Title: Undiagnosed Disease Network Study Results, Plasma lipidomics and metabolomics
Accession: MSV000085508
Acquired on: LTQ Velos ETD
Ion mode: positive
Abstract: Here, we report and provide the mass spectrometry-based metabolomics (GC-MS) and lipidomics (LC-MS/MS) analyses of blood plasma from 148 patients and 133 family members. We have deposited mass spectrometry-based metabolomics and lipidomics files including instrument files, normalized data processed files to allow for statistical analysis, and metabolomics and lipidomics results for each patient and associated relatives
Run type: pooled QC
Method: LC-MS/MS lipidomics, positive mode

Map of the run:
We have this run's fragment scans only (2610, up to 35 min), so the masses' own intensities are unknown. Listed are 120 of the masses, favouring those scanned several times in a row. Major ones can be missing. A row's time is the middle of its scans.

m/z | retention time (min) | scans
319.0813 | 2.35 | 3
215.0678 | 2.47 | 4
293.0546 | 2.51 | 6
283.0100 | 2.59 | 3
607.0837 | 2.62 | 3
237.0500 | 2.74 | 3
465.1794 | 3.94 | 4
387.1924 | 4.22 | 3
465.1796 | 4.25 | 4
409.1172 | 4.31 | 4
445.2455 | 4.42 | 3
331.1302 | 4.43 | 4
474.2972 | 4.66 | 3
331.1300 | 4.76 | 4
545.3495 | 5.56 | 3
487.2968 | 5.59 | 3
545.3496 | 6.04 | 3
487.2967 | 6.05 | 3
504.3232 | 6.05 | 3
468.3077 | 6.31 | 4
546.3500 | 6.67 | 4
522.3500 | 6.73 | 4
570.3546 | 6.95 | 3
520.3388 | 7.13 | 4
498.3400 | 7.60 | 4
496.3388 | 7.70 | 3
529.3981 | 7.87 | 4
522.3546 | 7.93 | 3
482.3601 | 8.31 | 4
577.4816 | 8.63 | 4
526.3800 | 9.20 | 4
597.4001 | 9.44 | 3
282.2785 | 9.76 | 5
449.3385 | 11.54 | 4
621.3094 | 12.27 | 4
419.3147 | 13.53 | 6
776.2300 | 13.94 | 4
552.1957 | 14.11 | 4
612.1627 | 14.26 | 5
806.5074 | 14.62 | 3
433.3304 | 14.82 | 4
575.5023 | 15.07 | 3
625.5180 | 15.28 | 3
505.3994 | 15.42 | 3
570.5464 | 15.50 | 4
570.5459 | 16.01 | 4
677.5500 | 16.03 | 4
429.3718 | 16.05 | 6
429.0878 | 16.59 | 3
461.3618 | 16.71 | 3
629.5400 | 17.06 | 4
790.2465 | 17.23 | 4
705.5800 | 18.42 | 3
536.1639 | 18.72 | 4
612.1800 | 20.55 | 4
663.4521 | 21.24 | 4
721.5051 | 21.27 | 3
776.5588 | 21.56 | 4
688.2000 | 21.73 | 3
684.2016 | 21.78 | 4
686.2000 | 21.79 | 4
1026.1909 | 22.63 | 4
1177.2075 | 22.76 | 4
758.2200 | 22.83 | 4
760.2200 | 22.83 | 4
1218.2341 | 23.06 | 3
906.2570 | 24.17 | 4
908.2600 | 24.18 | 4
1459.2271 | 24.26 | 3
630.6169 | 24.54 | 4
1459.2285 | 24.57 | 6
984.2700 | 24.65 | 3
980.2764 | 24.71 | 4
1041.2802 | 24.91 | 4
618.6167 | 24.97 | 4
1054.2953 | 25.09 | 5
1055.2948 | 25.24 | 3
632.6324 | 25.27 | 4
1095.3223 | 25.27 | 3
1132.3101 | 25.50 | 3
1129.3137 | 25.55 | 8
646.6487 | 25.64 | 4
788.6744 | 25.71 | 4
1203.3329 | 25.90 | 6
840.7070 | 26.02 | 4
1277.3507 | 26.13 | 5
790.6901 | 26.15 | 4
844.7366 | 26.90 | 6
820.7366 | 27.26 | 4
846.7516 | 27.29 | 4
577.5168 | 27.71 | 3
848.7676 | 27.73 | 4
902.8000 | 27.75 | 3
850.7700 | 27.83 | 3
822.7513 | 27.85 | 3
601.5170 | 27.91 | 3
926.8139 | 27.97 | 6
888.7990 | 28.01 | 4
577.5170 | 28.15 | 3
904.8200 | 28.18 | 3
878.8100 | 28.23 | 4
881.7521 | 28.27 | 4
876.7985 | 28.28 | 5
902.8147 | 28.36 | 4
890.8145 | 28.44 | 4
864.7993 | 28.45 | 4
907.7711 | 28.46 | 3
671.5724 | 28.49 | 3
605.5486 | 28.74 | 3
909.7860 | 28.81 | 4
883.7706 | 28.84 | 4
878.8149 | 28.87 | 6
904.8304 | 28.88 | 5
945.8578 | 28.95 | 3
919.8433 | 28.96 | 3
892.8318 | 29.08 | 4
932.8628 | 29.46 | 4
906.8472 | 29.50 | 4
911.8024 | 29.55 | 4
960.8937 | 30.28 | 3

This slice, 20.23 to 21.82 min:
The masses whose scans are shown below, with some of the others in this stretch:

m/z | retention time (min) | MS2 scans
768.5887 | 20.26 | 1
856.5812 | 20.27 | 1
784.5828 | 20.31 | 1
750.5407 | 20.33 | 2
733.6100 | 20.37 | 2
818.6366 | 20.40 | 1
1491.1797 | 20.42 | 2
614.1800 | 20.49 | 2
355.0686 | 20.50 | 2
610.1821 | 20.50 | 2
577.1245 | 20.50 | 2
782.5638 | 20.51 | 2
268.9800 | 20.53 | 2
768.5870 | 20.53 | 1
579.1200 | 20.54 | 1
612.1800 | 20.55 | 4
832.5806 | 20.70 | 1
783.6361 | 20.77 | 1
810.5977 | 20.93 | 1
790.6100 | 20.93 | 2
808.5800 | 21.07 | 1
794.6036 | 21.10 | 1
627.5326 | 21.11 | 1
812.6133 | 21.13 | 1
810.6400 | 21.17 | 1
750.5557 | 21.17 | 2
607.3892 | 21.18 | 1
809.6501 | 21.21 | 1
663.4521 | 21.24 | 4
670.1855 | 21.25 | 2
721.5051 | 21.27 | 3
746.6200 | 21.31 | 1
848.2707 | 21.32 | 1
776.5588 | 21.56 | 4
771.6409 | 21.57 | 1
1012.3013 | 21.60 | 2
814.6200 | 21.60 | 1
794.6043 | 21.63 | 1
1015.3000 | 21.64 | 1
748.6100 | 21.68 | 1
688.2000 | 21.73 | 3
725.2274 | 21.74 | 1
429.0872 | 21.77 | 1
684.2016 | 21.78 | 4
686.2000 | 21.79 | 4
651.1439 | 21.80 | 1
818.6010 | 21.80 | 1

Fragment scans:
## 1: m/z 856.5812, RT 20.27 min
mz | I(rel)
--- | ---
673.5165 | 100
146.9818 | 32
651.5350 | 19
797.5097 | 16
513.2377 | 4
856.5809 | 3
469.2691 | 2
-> A weak lead: PC 40:6, C48H84NO8P, [M+Na]+. (p = 0.61).
Peak assignments:
  146.9818 = C2H5NaO4P+
  513.2377 = C27H39NaO6P+
  651.5350 = C43H71O4+
  797.5097 = C45H75NaO8P+ (C3H9N lost)
  856.5809 = precursor

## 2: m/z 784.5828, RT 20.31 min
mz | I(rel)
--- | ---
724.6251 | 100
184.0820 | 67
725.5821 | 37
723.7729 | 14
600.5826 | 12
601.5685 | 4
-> Tentative composition C44H83NO8P+. A better scan would help confirm this.

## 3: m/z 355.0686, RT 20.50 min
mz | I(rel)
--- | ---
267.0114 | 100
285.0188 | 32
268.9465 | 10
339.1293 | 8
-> Reads as siloxane background ion. A better scan would help confirm this. (p = 0.93)

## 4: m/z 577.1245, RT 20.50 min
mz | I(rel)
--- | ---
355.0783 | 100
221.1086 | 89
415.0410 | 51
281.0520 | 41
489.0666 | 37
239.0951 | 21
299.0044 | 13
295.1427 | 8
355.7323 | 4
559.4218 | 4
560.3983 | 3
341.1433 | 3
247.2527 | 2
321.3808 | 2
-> Reads as siloxane background ion. A better scan would help confirm this. (p = 0.93)

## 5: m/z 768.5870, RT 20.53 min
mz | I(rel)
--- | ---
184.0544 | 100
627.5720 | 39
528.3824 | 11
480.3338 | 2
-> Tentative composition C44H83NO7P+. Some main peaks are unassigned, so the spectrum may be mixed.

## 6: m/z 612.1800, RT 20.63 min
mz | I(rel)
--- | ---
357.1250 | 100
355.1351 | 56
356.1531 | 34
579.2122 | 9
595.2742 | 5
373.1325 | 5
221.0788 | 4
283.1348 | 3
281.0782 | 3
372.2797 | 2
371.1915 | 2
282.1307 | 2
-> Reads as siloxane background ion. A better scan would help confirm this. (p = 0.93)

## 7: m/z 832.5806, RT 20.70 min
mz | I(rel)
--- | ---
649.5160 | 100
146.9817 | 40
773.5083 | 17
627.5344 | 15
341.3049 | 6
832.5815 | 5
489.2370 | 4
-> A weak lead: PC 38:4, C46H84NO8P, [M+Na]+. (p = 0.50).
Peak assignments:
  146.9817 = C2H5NaO4P+
  341.3049 = C21H41O3+
  489.2370 = C25H39NaO6P+
  773.5083 = C43H75NaO8P+ (C3H9N lost)
  832.5815 = precursor

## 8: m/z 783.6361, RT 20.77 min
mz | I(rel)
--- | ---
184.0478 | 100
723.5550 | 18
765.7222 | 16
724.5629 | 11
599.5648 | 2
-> Tentative composition C45H88N2O6P+. A better scan would help confirm this.

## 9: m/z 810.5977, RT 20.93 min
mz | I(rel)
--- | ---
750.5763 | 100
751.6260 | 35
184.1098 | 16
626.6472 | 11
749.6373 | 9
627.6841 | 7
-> Ion C46H85NO8P+, likely [M+H]+ of C46H84NO8P; structure open. (p = 0.72).
Peak assignments:
  184.1098 = C6H19NO3P+
  750.5763 = C44H81NO6P+ (C2H4O2 lost)

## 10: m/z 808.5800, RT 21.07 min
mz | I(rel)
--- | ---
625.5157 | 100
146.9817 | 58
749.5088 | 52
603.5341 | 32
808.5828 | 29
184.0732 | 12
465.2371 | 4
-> Tentative composition C44H84NNaO8P+. (p = 0.64).
Peak assignments:
  146.9817 = C2H5NaO4P+
  749.5088 = C41H75NaO8P+ (C3H9N lost)
  808.5828 = precursor

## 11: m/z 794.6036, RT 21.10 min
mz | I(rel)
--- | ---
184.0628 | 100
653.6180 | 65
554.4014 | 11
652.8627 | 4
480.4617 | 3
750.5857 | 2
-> Tentative composition C46H85NO7P+. A better scan would help confirm this. Some main peaks are unassigned, so the spectrum may be mixed.

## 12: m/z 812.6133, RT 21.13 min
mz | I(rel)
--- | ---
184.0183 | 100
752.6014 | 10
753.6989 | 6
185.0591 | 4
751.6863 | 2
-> Ion formula C46H87NO8P+; adduct and structure open. A better scan would help confirm this. Some main peaks are unassigned, so the spectrum may be mixed.

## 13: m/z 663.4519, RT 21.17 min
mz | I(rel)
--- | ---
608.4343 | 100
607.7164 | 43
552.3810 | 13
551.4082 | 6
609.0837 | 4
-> Likely Tris(2,4-di-tert-butylphenyl)phosphate, CC(C)(C)c1ccc(OP(=O)(Oc2ccc(C(C)(C)C)cc2C(C)(C)C)Oc2ccc(C(C)(C)C)cc2C(C)(C)C)c(C(C)(C)C)c1 (C42H63O4P, [M+H]+). A better scan would help confirm this. (p = 0.77).
Peak assignments:
  608.4343 = C39H61O3P+•
Structure candidates for C42H63O4P [M+H]+, most likely first:
  Tris(2,4-di-tert-butylphenyl)phosphate, CC(C)(C)c1ccc(OP(=O)(Oc2ccc(C(C)(C)C)cc2C(C)(C)C)Oc2ccc(C(C)(C)C)cc2C(C)(C)C)c(C(C)(C)C)c1, p=0.77
  other, p=0.23

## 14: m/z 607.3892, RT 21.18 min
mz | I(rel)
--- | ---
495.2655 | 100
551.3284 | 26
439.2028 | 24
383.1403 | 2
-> Ion C38H56O4P+, likely [M+H]+ of C38H55O4P; structure open. (p = 0.88).
Peak assignments:
  439.2028 = C26H32O4P+ (C12H24 lost)
  495.2655 = C30H40O4P+ (C8H16 lost)
  551.3284 = C34H48O4P+ (C4H8 lost)
Structure candidates for C38H55O4P [M+H]+, most likely first:
  CC(C)(C)c1ccc(OP(=O)(Oc2ccc(C(C)(C)C)cc2C(C)(C)C)Oc2ccc(C(C)(C)C)cc2C(C)(C)C)cc1 (in silico), p=0.16
  (2-tert-butylphenyl) bis(2,4-ditert-butylphenyl) phosphate, CC(C)(C)c1ccc(OP(=O)(Oc2ccccc2C(C)(C)C)Oc2ccc(C(C)(C)C)cc2C(C)(C)C)c(C(C)(C)C)c1, p=0.04
  other, p=0.80

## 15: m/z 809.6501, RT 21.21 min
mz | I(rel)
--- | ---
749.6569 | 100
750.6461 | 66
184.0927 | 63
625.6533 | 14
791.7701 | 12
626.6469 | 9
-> Tentative composition C47H90N2O6P+. A better scan would help confirm this.

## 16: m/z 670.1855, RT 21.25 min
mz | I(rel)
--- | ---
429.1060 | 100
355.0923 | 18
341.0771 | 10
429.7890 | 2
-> Reads as siloxane background ion. A better scan would help confirm this. (p = 0.93)

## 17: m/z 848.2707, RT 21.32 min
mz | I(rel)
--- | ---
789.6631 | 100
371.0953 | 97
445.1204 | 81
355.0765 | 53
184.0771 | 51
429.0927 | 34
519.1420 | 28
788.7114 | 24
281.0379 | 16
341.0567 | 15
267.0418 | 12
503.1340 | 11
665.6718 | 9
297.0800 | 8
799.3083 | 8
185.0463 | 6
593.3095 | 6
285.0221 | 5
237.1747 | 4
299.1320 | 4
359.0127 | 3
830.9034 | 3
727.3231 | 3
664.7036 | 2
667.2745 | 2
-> Reads as siloxane background ion. A better scan would help confirm this. (p = 0.93)

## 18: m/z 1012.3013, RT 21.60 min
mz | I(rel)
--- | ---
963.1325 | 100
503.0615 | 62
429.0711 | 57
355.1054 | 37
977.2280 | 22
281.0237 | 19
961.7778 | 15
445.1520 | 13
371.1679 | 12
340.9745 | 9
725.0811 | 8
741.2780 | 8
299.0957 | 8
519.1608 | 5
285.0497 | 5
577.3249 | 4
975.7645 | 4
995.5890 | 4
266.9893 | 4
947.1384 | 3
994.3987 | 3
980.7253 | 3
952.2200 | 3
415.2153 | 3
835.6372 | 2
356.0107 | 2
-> Reads as siloxane background ion. A better scan would help confirm this. (p = 0.93)

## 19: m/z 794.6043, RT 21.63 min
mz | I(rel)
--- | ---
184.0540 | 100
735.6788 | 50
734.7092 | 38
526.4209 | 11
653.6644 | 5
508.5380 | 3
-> Tentative composition C46H85NO7P+. A better scan would help confirm this.

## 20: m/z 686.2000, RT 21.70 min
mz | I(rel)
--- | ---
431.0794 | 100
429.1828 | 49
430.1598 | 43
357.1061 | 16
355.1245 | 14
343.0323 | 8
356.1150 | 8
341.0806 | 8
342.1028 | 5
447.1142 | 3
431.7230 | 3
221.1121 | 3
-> Reads as siloxane background ion. A better scan would help confirm this. (p = 0.93)

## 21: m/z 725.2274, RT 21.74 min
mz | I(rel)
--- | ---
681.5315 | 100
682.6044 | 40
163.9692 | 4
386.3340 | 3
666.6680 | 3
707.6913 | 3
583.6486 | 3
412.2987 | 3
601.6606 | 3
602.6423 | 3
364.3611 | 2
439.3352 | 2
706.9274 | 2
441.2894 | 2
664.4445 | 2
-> Tentative composition C33H41O18+. A better scan would help confirm this. Some main peaks are unassigned, so the spectrum may be mixed.

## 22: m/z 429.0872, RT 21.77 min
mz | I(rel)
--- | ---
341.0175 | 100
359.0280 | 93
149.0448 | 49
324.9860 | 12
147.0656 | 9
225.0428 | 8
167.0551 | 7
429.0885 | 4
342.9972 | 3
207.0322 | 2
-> Reads as siloxane background ion. (p = 0.95)

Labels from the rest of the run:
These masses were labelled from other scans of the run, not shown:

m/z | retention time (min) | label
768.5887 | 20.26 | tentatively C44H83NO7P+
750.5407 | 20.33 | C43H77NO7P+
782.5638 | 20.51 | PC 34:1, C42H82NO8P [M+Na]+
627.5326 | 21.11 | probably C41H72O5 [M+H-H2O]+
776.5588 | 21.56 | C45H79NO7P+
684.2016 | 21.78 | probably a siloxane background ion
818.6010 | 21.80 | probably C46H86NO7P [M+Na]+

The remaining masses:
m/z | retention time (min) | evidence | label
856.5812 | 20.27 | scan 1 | tentatively PC 40:6, C48H84NO8P [M+Na]+
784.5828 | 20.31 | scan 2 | tentatively C44H83NO8P+
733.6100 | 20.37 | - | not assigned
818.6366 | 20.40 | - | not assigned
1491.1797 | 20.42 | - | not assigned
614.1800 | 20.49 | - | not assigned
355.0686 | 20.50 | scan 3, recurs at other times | probably a siloxane background ion (perhaps background, or a peak's tail)
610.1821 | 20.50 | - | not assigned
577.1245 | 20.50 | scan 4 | probably a siloxane background ion
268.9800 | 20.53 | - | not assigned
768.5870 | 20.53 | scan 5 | tentatively C44H83NO7P+ (the spectrum may be mixed)
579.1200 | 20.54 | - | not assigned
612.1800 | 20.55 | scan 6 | probably a siloxane background ion
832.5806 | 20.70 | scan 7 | tentatively PC 38:4, C46H84NO8P [M+Na]+
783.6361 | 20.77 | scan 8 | tentatively C45H88N2O6P+
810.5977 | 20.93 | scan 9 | probably C46H84NO8P [M+H]+
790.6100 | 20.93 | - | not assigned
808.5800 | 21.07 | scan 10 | tentatively C44H84NNaO8P+
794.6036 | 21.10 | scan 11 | tentatively C46H85NO7P+ (the spectrum may be mixed)
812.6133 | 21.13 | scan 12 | probably C46H87NO8P+ (the spectrum may be mixed)
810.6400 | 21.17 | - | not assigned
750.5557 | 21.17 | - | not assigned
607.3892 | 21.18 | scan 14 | probably C38H55O4P [M+H]+
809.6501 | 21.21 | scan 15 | tentatively C47H90N2O6P+
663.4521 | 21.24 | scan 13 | likely Tris(2,4-di-tert-butylphenyl)phosphate, C42H63O4P [M+H]+, usually a lab contaminant
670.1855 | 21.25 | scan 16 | probably a siloxane background ion
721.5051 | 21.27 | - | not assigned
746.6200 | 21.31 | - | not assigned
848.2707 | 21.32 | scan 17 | probably a siloxane background ion
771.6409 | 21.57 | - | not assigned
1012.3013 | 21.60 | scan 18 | probably a siloxane background ion
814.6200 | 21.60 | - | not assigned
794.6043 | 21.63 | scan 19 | tentatively C46H85NO7P+
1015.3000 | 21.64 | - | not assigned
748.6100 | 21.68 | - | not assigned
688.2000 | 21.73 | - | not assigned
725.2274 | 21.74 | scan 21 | tentatively C33H41O18+ (the spectrum may be mixed)
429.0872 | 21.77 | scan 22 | probably a siloxane background ion
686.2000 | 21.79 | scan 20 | probably a siloxane background ion
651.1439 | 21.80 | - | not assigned